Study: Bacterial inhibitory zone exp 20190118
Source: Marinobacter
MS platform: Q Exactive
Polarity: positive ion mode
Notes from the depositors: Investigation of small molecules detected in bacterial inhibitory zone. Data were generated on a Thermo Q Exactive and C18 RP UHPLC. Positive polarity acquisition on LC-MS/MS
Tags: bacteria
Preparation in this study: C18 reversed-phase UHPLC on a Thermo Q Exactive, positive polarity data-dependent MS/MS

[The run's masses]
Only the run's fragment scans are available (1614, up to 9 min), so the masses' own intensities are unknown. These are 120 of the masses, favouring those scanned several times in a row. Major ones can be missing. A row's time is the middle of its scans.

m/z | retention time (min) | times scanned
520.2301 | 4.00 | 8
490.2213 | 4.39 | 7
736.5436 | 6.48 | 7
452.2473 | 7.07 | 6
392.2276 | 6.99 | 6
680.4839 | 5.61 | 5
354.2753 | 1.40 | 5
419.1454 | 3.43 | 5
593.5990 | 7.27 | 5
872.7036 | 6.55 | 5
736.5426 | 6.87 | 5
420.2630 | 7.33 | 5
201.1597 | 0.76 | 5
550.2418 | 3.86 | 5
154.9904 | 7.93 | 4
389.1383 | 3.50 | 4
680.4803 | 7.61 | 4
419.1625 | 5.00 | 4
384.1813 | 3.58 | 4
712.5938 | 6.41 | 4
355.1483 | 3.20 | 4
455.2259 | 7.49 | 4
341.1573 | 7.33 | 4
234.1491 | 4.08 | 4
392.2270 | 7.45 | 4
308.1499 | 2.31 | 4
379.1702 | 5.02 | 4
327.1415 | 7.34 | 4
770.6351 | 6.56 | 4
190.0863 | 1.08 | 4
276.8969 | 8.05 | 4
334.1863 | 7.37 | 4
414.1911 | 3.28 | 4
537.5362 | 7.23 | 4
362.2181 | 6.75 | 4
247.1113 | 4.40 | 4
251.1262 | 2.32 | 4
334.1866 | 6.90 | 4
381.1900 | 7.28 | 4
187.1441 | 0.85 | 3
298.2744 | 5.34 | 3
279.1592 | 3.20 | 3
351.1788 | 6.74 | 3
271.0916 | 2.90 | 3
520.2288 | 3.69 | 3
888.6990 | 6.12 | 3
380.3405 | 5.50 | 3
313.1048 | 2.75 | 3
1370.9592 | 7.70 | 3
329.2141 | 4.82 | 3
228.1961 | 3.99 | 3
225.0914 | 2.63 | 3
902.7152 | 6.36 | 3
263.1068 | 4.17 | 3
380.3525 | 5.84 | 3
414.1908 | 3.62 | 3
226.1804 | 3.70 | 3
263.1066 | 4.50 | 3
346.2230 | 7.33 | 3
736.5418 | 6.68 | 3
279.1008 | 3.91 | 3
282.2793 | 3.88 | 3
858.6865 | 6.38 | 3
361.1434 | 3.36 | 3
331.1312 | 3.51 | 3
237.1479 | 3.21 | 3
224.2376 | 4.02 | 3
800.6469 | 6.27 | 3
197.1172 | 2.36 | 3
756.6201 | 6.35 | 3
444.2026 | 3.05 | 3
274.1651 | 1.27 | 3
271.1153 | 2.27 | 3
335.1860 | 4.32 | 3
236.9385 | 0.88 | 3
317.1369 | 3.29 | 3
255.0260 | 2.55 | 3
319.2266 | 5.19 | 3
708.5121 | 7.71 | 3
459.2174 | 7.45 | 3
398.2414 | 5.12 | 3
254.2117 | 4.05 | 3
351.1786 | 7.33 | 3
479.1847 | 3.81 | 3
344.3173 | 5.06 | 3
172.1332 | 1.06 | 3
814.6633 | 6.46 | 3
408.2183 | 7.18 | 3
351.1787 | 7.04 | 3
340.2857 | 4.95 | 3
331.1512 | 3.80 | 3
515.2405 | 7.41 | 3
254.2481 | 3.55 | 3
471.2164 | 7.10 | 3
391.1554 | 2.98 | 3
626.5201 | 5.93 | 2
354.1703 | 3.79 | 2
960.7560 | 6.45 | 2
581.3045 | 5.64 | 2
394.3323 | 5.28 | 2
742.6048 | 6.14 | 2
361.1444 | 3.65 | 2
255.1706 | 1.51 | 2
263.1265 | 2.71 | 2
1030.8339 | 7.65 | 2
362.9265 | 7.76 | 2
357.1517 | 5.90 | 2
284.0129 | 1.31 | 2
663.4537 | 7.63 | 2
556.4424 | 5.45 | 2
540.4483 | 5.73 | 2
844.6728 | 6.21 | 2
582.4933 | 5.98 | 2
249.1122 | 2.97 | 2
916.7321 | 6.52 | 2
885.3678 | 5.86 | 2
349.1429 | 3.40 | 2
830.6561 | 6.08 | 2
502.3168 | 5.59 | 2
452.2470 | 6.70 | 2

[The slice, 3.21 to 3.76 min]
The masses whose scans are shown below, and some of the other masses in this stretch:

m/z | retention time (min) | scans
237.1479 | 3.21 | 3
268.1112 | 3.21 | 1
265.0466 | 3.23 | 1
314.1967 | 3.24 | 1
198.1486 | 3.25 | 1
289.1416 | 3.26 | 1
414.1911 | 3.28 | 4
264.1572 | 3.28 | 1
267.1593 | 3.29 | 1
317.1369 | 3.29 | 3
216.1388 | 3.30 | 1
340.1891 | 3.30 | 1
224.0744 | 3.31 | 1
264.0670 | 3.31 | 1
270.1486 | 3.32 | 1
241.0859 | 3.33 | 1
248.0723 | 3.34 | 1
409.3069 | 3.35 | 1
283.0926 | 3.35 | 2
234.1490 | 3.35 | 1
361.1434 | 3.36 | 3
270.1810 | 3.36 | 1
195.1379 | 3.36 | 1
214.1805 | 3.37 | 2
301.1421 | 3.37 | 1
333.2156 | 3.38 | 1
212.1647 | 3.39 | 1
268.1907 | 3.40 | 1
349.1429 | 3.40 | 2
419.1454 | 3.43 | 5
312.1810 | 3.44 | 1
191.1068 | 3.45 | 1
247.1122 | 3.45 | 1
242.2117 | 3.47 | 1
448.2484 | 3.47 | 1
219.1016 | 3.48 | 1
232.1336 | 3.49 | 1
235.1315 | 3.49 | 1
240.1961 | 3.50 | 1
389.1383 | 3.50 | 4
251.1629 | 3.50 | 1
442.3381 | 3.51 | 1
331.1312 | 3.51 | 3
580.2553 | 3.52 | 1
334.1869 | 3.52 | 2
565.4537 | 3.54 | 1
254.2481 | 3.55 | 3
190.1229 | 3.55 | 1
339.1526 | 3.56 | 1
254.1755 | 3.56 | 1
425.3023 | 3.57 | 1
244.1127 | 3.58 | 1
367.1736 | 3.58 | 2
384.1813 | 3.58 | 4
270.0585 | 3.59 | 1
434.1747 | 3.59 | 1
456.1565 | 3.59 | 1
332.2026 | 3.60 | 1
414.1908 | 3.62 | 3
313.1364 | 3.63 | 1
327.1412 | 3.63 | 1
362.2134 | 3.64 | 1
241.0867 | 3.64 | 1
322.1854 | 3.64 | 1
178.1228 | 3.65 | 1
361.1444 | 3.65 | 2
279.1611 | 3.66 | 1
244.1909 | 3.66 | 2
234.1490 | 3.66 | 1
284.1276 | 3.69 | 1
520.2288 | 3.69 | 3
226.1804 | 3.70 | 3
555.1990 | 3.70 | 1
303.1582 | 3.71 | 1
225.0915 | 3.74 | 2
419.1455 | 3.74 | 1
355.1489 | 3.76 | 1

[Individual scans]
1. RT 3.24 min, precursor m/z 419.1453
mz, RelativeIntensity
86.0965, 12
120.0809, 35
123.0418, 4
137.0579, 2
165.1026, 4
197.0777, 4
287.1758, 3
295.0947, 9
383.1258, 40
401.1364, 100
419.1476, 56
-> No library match. Candidate ion formulas, none certain: C20H23N2O8+, score 0.79. If right, neutral C20H22N2O8, [M+H]+. Under C20H23N2O8+: fragments: 401.1364 C20H21N2O7+, 383.1258 C20H19N2O6+, 165.1026 C9H13N2O+, 120.0809 C8H10N+, 86.0965 C5H12N+. Mass differences fit H2O to 401.1364, 2 H2O to 383.1258.

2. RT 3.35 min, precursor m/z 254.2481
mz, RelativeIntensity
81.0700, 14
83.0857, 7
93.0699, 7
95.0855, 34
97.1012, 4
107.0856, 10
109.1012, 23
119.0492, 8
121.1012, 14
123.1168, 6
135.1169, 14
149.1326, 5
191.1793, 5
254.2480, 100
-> The ion is C16H32NO+.
Peak formulas, by exact mass:
254.2480 = C16H32NO+ (precursor)
191.1793 = C14H23+
135.1169 = C10H15+
123.1168 = C9H15+
121.1012 = C9H13+
109.1012 = C8H13+
107.0856 = C8H11+
97.1012 = C7H13+
95.0855 = C7H11+
93.0699 = C7H9+
83.0857 = C6H11+
81.0700 = C6H9+
Ranked candidates for C16H28O [M+NH4]+:
19% 3-methoxy-3,7,11-trimethyldodeca-1,6,10-triene, C=CC(C)(CCC=C(C)CCC=C(C)C)OC
5% 1-methoxy-3,7,11-trimethyldodeca-2,6,10-triene, COCC=C(C)CCC=C(C)CCC=C(C)C
76% not listed

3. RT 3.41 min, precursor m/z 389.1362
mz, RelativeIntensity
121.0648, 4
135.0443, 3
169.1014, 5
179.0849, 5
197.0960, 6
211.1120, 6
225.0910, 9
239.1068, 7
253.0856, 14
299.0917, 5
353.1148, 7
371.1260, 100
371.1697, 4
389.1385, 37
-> Tentatively 2,6-bis[[2-hydroxy-3-(hydroxymethyl)phenyl]methyl]phenol, OCc1cccc(Cc2cccc(Cc3cccc(CO)c3O)c2O)c1O or a related isomer (C22H22O5, [M+Na]+). Another ion of the same compound would help confirm this.
Peak formulas, by exact mass:
389.1385 = C22H22NaO5+ (precursor)
371.1260 = C22H20NaO4+ loss of H2O
299.0917 = C17H15O5+ loss of C5H7Na
253.0856 = C16H13O3+
239.1068 = C16H15O2+
225.0910 = C15H13O2+
211.1120 = C15H15O+
197.0960 = C14H13O+
179.0849 = C14H11+
169.1014 = C13H13+

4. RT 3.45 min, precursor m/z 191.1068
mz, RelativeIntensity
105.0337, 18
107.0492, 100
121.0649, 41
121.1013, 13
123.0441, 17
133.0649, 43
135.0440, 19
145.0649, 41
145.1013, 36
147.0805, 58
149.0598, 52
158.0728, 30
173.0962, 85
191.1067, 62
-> The ion is C12H15O2+.
Peak formulas, by exact mass:
191.1067 = C12H15O2+ (precursor)
173.0962 = C12H13O+ loss of H2O
158.0728 = C11H10O+•
149.0598 = C9H9O2+ loss of C3H6
147.0805 = C10H11O+ loss of C2H4O
145.1013 = C11H13+ loss of CH2O2
145.0649 = C10H9O+ loss of C2H6O
135.0440 = C8H7O2+ loss of C4H8
133.0649 = C9H9O+ loss of C3H6O
123.0441 = C7H7O2+ loss of C5H8
121.1013 = C9H13+ loss of C3H2O2
121.0649 = C8H9O+ loss of C4H6O
107.0492 = C7H7O+ loss of C5H8O
105.0337 = C7H5O+ loss of C5H10O

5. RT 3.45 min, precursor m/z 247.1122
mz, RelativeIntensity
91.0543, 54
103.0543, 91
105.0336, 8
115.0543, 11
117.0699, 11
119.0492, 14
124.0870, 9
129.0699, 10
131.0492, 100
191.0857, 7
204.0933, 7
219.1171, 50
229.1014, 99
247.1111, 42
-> The ion is C18H15O+.
Peak formulas, by exact mass:
247.1111 = C18H15O+ (precursor)
229.1014 = C18H13+ loss of H2O
219.1171 = C17H15+ loss of CO
191.0857 = C15H11+ loss of C3H4O
131.0492 = C9H7O+
129.0699 = C10H9+
119.0492 = C8H7O+
117.0699 = C9H9+
115.0543 = C9H7+
105.0336 = C7H5O+
103.0543 = C8H7+
91.0543 = C7H7+

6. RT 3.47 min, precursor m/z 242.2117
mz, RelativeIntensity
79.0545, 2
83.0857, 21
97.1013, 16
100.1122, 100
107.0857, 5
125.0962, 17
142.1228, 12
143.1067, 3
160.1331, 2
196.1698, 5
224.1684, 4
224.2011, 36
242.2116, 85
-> Ion C14H28NO2+, likely [M+H]+ of C14H27NO2; structure open.
Peak formulas, by exact mass:
242.2116 = C14H28NO2+ (precursor)
224.2011 = C14H26NO+ loss of H2O
196.1698 = C12H22NO+ loss of C2H6O
142.1228 = C8H16NO+
125.0962 = C8H13O+
107.0857 = C8H11+
100.1122 = C6H14N+
97.1013 = C7H13+
83.0857 = C6H11+
Ranked candidates for C14H27NO2 [M+H]+:
15% O=C(CCCCCCCO)NC1CCCCC1 (in silico)
85% not listed

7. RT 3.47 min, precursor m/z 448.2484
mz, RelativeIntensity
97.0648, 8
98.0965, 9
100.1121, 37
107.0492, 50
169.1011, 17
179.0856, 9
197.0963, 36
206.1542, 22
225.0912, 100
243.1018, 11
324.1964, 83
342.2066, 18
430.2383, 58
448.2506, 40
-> Best ion formula, uncertain: C28H34NO4+.
Peak formulas, by exact mass:
448.2506 = C28H34NO4+ (precursor)
430.2383 = C28H32NO3+ loss of H2O
342.2066 = C21H28NO3+
324.1964 = C21H26NO2+
243.1018 = C15H15O3+
225.0912 = C15H13O2+
206.1542 = C13H20NO+
197.0963 = C14H13O+
179.0856 = C14H11+
169.1011 = C13H13+
107.0492 = C7H7O+
100.1121 = C6H14N+
98.0965 = C6H12N+
97.0648 = C6H9O+

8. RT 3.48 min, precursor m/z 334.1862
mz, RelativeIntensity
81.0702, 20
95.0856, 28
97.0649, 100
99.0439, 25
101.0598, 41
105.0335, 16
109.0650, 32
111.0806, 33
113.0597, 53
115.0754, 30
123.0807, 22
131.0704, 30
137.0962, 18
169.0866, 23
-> Ion C15H28NO7+, likely [M+NH4]+ of C15H24O7; structure open.
Peak formulas, by exact mass:
169.0866 = C9H13O3+
137.0962 = C9H13O+
131.0704 = C6H11O3+
123.0807 = C8H11O+
115.0754 = C6H11O2+
113.0597 = C6H9O2+
111.0806 = C7H11O+
109.0650 = C7H9O+
105.0335 = C7H5O+
101.0598 = C5H9O2+
99.0439 = C5H7O2+
97.0649 = C6H9O+
95.0856 = C7H11+
81.0702 = C6H9+

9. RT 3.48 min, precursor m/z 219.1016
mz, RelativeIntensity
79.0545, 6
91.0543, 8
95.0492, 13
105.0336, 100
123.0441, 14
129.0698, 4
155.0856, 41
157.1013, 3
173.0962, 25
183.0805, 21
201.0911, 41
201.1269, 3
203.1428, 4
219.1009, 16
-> The ion is C13H15O3+.
Peak formulas, by exact mass:
219.1009 = C13H15O3+ (precursor)
201.0911 = C13H13O2+ loss of H2O
183.0805 = C13H11O+ loss of 2 H2O
173.0962 = C12H13O+ loss of CH2O2
155.0856 = C12H11+ loss of CH2O2 + H2O
129.0698 = C10H9+ loss of C3H6O3
123.0441 = C7H7O2+ loss of C6H8O
105.0336 = C7H5O+
95.0492 = C6H7O+
91.0543 = C7H7+
79.0545 = C6H7+

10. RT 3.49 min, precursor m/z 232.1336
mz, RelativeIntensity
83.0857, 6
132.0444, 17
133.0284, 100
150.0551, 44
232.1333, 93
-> Ion C14H18NO2+, likely [M+H]+ of C14H17NO2; structure open.
Peak formulas, by exact mass:
232.1333 = C14H18NO2+ (precursor)
150.0551 = C8H8NO2+ loss of C6H10
133.0284 = C8H5O2+ loss of C6H13N
132.0444 = C8H6NO+
83.0857 = C6H11+
Ranked candidates for C14H17NO2 [M+H]+:
31% 3-(cyclohexylamino)-3H-2-benzofuran-1-one, O=C1OC(NC2CCCCC2)c2ccccc21
3% 2-cyclohexyl-3-hydroxy-3H-isoindol-1-one, O=C1c2ccccc2C(O)N1C1CCCCC1
66% not listed

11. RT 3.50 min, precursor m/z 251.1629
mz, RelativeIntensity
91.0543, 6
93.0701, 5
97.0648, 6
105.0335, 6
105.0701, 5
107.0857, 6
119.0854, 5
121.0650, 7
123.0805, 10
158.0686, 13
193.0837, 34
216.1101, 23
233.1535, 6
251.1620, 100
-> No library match. Formula: undetermined. Mass differences fit H2O to 233.1535. Fragments with one fitting formula: 119.0854 C9H11+, 107.0857 C8H11+, 105.0701 C8H9+, 93.0701 C7H9+, 91.0543 C7H7+. Possible markers: 91.0543 (benzyl or tropylium).

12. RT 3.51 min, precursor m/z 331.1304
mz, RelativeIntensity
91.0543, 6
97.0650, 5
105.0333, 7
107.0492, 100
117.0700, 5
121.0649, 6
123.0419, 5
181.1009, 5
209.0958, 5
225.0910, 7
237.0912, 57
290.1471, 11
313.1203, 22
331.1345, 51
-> Best ion formula, uncertain: C22H19O3+. May be an in-source fragment.
Peak formulas, by exact mass:
331.1345 = C22H19O3+ (precursor)
313.1203 = C22H17O2+ loss of H2O
237.0912 = C16H13O2+ loss of C6H6O
225.0910 = C15H13O2+
209.0958 = C15H13O+
181.1009 = C14H13+
121.0649 = C8H9O+
117.0700 = C9H9+
107.0492 = C7H7O+
105.0333 = C7H5O+
97.0650 = C6H9O+
91.0543 = C7H7+

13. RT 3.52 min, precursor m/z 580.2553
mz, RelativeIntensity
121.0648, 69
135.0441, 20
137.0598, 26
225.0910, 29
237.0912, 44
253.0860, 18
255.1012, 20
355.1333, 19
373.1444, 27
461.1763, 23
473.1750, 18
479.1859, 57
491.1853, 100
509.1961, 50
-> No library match. Candidate ion formulas, none certain: C32H38NO9+, score 0.14.

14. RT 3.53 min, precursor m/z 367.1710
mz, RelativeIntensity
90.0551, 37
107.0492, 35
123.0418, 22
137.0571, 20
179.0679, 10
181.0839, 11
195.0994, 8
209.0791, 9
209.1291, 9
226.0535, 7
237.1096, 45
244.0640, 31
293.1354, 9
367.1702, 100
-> Ion C17H28NaO7+, likely [M+Na]+ of C17H28O7; structure open. A better scan would help confirm this.
Peak formulas, by exact mass:
367.1702 = C17H28NaO7+ (precursor)
293.1354 = C14H22NaO5+ loss of C3H6O2
237.1096 = C11H18NaO4+
209.0791 = C9H14NaO4+
195.0994 = C9H16NaO3+
181.0839 = C8H14NaO3+
179.0679 = C8H12NaO3+
137.0571 = C6H10NaO2+
123.0418 = C5H8NaO2+
107.0492 = C7H7O+

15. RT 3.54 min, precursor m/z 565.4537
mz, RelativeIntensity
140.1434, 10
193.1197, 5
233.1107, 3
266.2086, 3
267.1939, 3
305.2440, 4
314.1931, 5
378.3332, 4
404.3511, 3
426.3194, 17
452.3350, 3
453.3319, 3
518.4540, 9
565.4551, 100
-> Best ion formula, uncertain: C31H62N2NaO5+.
Peak formulas, by exact mass:
565.4551 = C31H62N2NaO5+ (precursor)
453.3319 = C23H46N2NaO5+
452.3350 = C24H47NNaO5+
404.3511 = C24H47NNaO2+
378.3332 = C22H45NNaO2+
314.1931 = C14H29NNaO5+
266.2086 = C14H29NNaO2+
233.1107 = C7H18N2NaO5+
140.1434 = C9H18N+

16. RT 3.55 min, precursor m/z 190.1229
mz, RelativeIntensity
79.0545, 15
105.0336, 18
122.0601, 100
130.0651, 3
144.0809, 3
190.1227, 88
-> [M+H]+ of C12H15NO; best candidate, uncertain: N-cyclopentylbenzamide, O=C(NC1CCCC1)c1ccccc1. Likely class: Benzene and substituted derivatives.
Peak formulas, by exact mass:
190.1227 = C12H16NO+ (precursor)
122.0601 = C7H8NO+ loss of C5H8
105.0336 = C7H5O+ loss of C5H11N
79.0545 = C6H7+
Ranked candidates for C12H15NO [M+H]+:
66% N-cyclopentylbenzamide, O=C(NC1CCCC1)c1ccccc1
34% not listed

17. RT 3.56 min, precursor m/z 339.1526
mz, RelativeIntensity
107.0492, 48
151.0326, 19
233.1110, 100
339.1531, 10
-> Ion C20H23N2OS+, likely [M+H]+ of C20H22N2OS; structure open.
Peak formulas, by exact mass:
339.1531 = C20H23N2OS+ (precursor)
233.1110 = C13H17N2S+
151.0326 = C7H7N2S+
107.0492 = C7H7O+

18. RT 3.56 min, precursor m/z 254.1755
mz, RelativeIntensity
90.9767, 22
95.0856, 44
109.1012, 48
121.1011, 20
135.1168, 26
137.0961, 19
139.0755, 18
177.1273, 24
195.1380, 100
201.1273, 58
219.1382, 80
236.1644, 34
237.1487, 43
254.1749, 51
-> The ion is C14H24NO3+.
Peak formulas, by exact mass:
254.1749 = C14H24NO3+ (precursor)
237.1487 = C14H21O3+ loss of NH3
236.1644 = C14H22NO2+ loss of H2O
219.1382 = C14H19O2+ loss of H2O + NH3
201.1273 = C14H17O+ loss of 2 H2O + NH3
195.1380 = C12H19O2+ loss of C2H5NO
177.1273 = C12H17O+ loss of C2H7NO2
139.0755 = C8H11O2+
137.0961 = C9H13O+
135.1168 = C10H15+
121.1011 = C9H13+
109.1012 = C8H13+
95.0856 = C7H11+

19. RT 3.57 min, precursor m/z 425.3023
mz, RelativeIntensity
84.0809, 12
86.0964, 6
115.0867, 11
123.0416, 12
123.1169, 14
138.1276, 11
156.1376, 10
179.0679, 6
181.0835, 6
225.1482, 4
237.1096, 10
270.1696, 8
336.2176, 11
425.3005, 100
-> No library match. Formula: undetermined. Fragments with one fitting formula: 138.1276 C9H16N+, 123.1169 C9H15+, 115.0867 C5H11N2O+, 86.0964 C5H12N+, 84.0809 C5H10N+. Possible markers: 86.0964 (leucine or isoleucine immonium), 84.0809 (lysine or pipecolate immonium).

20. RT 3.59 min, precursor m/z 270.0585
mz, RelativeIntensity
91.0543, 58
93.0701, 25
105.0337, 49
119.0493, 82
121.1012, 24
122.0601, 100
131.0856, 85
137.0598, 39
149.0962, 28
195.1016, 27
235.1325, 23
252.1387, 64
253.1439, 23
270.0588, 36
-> The ion is C15H12NO2S+. A better scan would help confirm this.

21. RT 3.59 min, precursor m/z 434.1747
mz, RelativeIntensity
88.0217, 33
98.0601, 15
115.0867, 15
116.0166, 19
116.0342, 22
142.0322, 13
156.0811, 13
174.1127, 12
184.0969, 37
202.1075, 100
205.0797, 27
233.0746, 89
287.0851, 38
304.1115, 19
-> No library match. Candidate ion formulas, none certain: C21H28N3O5S+, score 0.53. If right, neutral C21H27N3O5S, [M+H]+. Under C21H28N3O5S+: assigned ions: 304.1115 C15H18N3O2S+, 287.0851 C15H15N2O2S+, 233.0746 C12H13N2OS+, 205.0797 C11H13N2S+, 202.1075 C9H16NO4+, 184.0969 C9H14NO3+, 174.1127 C8H16NO3+, 156.0811 C11H10N+, 142.0322 C6H8NOS+, 116.0342 C4H6NO3+, 116.0166 C4H6NOS+, 115.0867 C5H11N2O+, 98.0601 C5H8NO+, 88.0217 C3H6NS+.

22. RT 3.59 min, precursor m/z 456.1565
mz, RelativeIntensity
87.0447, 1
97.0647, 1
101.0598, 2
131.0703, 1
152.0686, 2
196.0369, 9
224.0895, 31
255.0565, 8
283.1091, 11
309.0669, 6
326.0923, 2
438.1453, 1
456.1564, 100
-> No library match. Candidate ion formulas, none certain: C21H27N3NaO5S+, score 0.14.

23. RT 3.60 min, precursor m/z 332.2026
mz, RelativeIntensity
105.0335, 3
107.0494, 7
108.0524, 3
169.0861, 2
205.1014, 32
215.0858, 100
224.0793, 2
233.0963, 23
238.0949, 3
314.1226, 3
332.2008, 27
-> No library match. Candidate ion formulas, none certain: C23H26NO+, score 0.14.

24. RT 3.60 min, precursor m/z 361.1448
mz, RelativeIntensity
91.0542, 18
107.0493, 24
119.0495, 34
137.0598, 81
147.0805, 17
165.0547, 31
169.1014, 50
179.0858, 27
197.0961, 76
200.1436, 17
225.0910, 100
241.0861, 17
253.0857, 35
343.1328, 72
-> The ion is C23H21O4+. May be an in-source fragment.
Peak formulas, by exact mass:
343.1328 = C23H19O3+ loss of H2O
253.0857 = C16H13O3+
241.0861 = C15H13O3+
225.0910 = C15H13O2+
197.0961 = C14H13O+
179.0858 = C14H11+
169.1014 = C13H13+
165.0547 = C9H9O3+
147.0805 = C10H11O+
137.0598 = C8H9O2+
119.0495 = C8H7O+
107.0493 = C7H7O+
91.0542 = C7H7+

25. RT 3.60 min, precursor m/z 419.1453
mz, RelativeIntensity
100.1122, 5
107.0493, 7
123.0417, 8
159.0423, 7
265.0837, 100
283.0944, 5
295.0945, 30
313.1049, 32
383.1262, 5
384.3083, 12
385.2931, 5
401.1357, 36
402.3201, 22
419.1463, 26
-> Ion C23H24NaO6+, likely [M+Na]+ of C23H24O6; structure open. Likely class: Benzene and substituted derivatives. Another ion of the same compound would help confirm this.
Peak formulas, by exact mass:
419.1463 = C23H24NaO6+ (precursor)
401.1357 = C23H22NaO5+ loss of H2O
313.1049 = C16H18NaO5+
295.0945 = C16H16NaO4+
283.0944 = C15H16NaO4+
265.0837 = C15H14NaO3+
159.0423 = C8H8NaO2+
123.0417 = C5H8NaO2+
107.0493 = C7H7O+

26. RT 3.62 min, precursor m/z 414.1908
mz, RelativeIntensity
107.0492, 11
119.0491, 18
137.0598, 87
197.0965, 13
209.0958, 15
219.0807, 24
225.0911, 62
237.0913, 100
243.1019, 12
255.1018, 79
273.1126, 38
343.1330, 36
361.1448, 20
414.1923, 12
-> Tentatively OCc1cc(CO)c(O)c(Cc2cc(Cc3cccc(CO)c3O)ccc2O)c1 or a related isomer (C23H24O6, [M+NH4]+). Likely class: Benzene and substituted derivatives.
Peak formulas, by exact mass:
414.1923 = C23H28NO6+ (precursor)
361.1448 = C23H21O4+ loss of 2 H2O + NH3
343.1330 = C23H19O3+
273.1126 = C16H17O4+
255.1018 = C16H15O3+
243.1019 = C15H15O3+
237.0913 = C16H13O2+
225.0911 = C15H13O2+
219.0807 = C16H11O+
209.0958 = C15H13O+
197.0965 = C14H13O+
137.0598 = C8H9O2+
119.0491 = C8H7O+
107.0492 = C7H7O+

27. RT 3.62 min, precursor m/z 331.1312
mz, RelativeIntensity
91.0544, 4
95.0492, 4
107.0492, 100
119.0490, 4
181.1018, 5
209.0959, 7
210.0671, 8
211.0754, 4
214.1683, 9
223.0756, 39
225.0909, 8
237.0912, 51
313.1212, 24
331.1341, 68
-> The ion is C22H19O3+. May be an in-source fragment.
Peak formulas, by exact mass:
331.1341 = C22H19O3+ (precursor)
313.1212 = C22H17O2+ loss of H2O
237.0912 = C16H13O2+ loss of C6H6O
225.0909 = C15H13O2+
223.0756 = C15H11O2+
211.0754 = C14H11O2+
209.0959 = C15H13O+
181.1018 = C14H13+
119.0490 = C8H7O+
107.0492 = C7H7O+
95.0492 = C6H7O+
91.0544 = C7H7+

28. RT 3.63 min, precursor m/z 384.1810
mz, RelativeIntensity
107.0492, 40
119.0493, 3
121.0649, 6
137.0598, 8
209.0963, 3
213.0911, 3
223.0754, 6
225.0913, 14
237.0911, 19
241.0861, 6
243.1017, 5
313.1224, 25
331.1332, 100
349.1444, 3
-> This mass peaks at the same time as that of scan 3, and together they fit one molecule, C22H22O5, as [M+Na]+ there and [M+NH4]+ here. Tentatively 2,6-bis[[2-hydroxy-3-(hydroxymethyl)phenyl]methyl]phenol, OCc1cccc(Cc2cccc(Cc3cccc(CO)c3O)c2O)c1O or a related isomer (C22H22O5, [M+NH4]+).
Peak formulas, by exact mass:
331.1332 = C22H19O3+ loss of 2 H2O + NH3
313.1224 = C22H17O2+
243.1017 = C15H15O3+
241.0861 = C15H13O3+
237.0911 = C16H13O2+
225.0913 = C15H13O2+
223.0754 = C15H11O2+
137.0598 = C8H9O2+
121.0649 = C8H9O+
107.0492 = C7H7O+
Ranked candidates for C22H22O5 [M+NH4]+:
41% 2,6-bis[[2-hydroxy-3-(hydroxymethyl)phenyl]methyl]phenol, OCc1cccc(Cc2cccc(Cc3cccc(CO)c3O)c2O)c1O
9% 2,4-bis[[4-hydroxy-3-(hydroxymethyl)phenyl]methyl]phenol, OCc1cc(Cc2ccc(O)c(Cc3ccc(O)c(CO)c3)c2)ccc1O
50% not listed

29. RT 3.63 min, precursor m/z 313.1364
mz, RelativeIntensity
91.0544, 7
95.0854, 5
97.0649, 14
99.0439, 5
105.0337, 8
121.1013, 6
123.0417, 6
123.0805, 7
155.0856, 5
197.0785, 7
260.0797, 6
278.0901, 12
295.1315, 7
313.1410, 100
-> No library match. Formula: undetermined. Fragments with one fitting formula: 155.0856 C12H11+, 121.1013 C9H13+, 95.0854 C7H11+, 91.0544 C7H7+. Possible markers: 91.0544 (benzyl or tropylium).

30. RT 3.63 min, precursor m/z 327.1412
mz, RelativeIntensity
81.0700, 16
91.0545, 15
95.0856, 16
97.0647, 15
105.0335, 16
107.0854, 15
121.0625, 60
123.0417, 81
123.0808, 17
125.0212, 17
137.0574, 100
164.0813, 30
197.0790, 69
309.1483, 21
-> Ion C14H24NaO7+, likely [M+Na]+ of C14H24O7; structure open.
Peak formulas, by exact mass:
197.0790 = C8H14NaO4+
137.0574 = C6H10NaO2+
125.0212 = C4H6NaO3+
123.0808 = C8H11O+
123.0417 = C5H8NaO2+
121.0625 = C6H10NaO+
107.0854 = C8H11+
105.0335 = C7H5O+
97.0647 = C6H9O+
95.0856 = C7H11+
91.0545 = C7H7+
81.0700 = C6H9+

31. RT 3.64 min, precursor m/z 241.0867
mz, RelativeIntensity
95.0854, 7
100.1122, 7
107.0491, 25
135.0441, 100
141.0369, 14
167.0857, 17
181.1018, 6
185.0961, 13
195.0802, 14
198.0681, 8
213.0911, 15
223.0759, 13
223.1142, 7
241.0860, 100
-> Best ion formula, uncertain: C15H13O3+.
Peak formulas, by exact mass:
241.0860 = C15H13O3+ (precursor)
223.0759 = C15H11O2+ loss of H2O
213.0911 = C14H13O2+ loss of CO
195.0802 = C14H11O+ loss of CH2O2
185.0961 = C13H13O+ loss of C2O2
167.0857 = C13H11+ loss of C2H2O3
135.0441 = C8H7O2+
107.0491 = C7H7O+

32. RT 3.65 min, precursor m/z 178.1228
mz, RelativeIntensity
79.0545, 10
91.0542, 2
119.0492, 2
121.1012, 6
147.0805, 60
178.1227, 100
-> The ion is C11H16NO+.
Peak formulas, by exact mass:
178.1227 = C11H16NO+ (precursor)
147.0805 = C10H11O+ loss of CH5N
121.1012 = C9H13+ loss of C2H3NO
79.0545 = C6H7+ loss of C5H9NO

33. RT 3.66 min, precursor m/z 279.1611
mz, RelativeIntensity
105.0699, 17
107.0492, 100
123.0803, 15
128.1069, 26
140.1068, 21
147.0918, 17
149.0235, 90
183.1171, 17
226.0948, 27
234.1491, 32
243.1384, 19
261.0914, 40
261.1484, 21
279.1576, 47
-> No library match. Formula: undetermined. Fragments with one fitting formula: 105.0699 C8H9+.

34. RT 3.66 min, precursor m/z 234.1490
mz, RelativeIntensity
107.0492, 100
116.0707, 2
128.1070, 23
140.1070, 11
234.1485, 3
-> The ion is C14H20NO2+.
Peak formulas, by exact mass:
234.1485 = C14H20NO2+ (precursor)
140.1070 = C8H14NO+ loss of C6H6O
128.1070 = C7H14NO+
107.0492 = C7H7O+

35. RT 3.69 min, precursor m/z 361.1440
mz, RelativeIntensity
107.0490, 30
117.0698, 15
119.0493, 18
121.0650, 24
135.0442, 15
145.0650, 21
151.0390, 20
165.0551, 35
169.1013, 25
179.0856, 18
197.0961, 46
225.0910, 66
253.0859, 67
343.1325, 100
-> Elutes with scan 26, and together they fit one molecule, C23H24O6, as [M+NH4]+ there and [M+H-2H2O]+ here. The ion is then C23H21O4+.
Peak formulas, by exact mass:
343.1325 = C23H19O3+ loss of H2O
253.0859 = C16H13O3+
225.0910 = C15H13O2+
197.0961 = C14H13O+
179.0856 = C14H11+
169.1013 = C13H13+
165.0551 = C9H9O3+
151.0390 = C8H7O3+
145.0650 = C10H9O+
135.0442 = C8H7O2+
121.0650 = C8H9O+
119.0493 = C8H7O+
117.0698 = C9H9+
107.0490 = C7H7O+

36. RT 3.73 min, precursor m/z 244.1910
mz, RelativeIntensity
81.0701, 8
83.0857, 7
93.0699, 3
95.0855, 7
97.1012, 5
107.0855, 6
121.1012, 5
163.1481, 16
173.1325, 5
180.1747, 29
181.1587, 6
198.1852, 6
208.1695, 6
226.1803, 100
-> Ion C13H26NO3+, likely [M+H]+ of C13H25NO3; structure open. Likely class: Fatty Acyls.
Peak formulas, by exact mass:
226.1803 = C13H24NO2+ loss of H2O
208.1695 = C13H22NO+ loss of 2 H2O
198.1852 = C12H24NO+ loss of CH2O2
181.1587 = C12H21O+ loss of CH5NO2
180.1747 = C12H22N+ loss of CH2O2 + H2O
173.1325 = C13H17+
163.1481 = C12H19+
121.1012 = C9H13+
107.0855 = C8H11+
97.1012 = C7H13+
95.0855 = C7H11+
83.0857 = C6H11+
81.0701 = C6H9+
Ranked candidates for C13H25NO3 [M+H]+:
21% 13-amino-13-oxotridecanoic acid, NC(=O)CCCCCCCCCCCC(=O)O (in silico)
79% not listed

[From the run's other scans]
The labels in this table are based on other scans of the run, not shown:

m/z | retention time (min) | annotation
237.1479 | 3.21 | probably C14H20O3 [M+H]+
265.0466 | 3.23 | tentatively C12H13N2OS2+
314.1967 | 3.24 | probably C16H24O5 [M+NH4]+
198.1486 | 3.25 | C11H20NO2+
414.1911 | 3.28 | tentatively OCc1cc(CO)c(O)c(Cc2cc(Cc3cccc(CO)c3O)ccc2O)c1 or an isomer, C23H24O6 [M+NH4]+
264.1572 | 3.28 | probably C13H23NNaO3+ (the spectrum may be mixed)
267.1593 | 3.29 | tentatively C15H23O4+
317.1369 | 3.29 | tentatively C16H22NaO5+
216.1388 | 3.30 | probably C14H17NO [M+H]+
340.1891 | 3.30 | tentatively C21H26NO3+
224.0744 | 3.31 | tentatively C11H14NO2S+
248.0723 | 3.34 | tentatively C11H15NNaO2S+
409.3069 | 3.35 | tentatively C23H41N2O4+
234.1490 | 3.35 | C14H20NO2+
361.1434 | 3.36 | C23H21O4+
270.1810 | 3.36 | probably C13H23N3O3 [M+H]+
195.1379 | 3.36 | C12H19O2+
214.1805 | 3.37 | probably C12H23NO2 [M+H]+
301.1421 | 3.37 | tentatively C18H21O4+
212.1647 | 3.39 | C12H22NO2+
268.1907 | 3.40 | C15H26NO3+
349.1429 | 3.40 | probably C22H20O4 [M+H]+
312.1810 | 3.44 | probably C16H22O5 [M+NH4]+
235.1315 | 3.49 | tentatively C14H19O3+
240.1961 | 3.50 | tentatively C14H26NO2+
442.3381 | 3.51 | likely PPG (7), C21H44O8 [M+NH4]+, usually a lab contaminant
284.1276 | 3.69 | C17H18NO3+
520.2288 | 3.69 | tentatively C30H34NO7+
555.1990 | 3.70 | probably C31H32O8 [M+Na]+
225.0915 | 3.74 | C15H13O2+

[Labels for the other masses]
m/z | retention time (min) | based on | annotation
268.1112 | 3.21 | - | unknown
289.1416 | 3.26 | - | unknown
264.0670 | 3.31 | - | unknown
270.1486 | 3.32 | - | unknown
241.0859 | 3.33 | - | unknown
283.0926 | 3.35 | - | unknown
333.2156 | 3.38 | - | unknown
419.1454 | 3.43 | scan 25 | probably C23H24O6 [M+Na]+
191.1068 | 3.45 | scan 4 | C12H15O2+
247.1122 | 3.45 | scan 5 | C18H15O+
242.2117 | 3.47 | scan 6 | probably C14H27NO2 [M+H]+
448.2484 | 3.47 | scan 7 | tentatively C28H34NO4+
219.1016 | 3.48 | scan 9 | C13H15O3+
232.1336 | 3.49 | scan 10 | probably C14H17NO2 [M+H]+
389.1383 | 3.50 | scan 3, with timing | probably [M+Na]+ of the molecule that gives 384.1813 (C22H22O5)
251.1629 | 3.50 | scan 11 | unknown
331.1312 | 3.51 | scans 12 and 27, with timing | probably [M+H-2H2O]+ of the molecule that gives 384.1813 (C22H22O5)
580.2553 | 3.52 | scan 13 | unknown
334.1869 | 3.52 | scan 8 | probably C15H24O7 [M+NH4]+
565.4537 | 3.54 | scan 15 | tentatively C31H62N2NaO5+
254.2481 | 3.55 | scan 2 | C16H32NO+
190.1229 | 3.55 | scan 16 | tentatively N-cyclopentylbenzamide, C12H15NO [M+H]+
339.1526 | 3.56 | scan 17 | probably C20H22N2OS [M+H]+
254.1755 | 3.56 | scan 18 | C14H24NO3+
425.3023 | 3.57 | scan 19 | unknown
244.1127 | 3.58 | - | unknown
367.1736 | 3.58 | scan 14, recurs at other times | probably C17H28O7 [M+Na]+ (perhaps background, or a peak's tail)
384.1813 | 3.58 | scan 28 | tentatively 2,6-bis[[2-hydroxy-3-(hydroxymethyl)phenyl]methyl]phenol or an isomer, C22H22O5 [M+NH4]+
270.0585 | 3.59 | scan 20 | probably C15H12NO2S+
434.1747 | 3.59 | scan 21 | unknown
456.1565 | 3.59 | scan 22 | unknown
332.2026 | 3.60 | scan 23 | unknown
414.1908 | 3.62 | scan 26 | tentatively OCc1cc(CO)c(O)c(Cc2cc(Cc3cccc(CO)c3O)ccc2O)c1 or an isomer, C23H24O6 [M+NH4]+
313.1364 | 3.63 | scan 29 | unknown
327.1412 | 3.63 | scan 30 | probably C14H24O7 [M+Na]+
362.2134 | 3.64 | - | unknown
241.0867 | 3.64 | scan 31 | tentatively C15H13O3+
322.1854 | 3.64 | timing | probably [M+NH4]+ of the molecule that gives 327.1412 (C14H24O7)
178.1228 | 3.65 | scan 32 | C11H16NO+
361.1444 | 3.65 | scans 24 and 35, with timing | probably [M+H-2H2O]+ of the molecule that gives 414.1908 (C23H24O6)
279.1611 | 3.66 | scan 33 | unknown
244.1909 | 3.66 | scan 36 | probably C13H25NO3 [M+H]+
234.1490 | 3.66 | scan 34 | C14H20NO2+
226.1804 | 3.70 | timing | probably [M+H-H2O]+ of the molecule that gives 244.1909 (C13H25NO3)
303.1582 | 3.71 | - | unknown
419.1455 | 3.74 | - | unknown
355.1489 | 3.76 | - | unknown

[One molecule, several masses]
- At 3.58 min, 3 masses probably come from one molecule, tentatively 2,6-bis[[2-hydroxy-3-(hydroxymethyl)phenyl]methyl]phenol or an isomer (C22H22O5): 384.1813 [M+NH4]+, 389.1383 [M+Na]+ and 331.1312 [M+H-2H2O]+.
- At 3.62 min, 2 masses probably come from one molecule, tentatively OCc1cc(CO)c(O)c(Cc2cc(Cc3cccc(CO)c3O)ccc2O)c1 or an isomer (C23H24O6): 414.1908 [M+NH4]+ and 361.1444 [M+H-2H2O]+.
- At 3.63 min, 2 masses probably come from one molecule, C14H24O7: 327.1412 [M+Na]+ and 322.1854 [M+NH4]+.
- At 3.66 min, 2 masses probably come from one molecule, C13H25NO3: 244.1909 [M+H]+ and 226.1804 [M+H-H2O]+.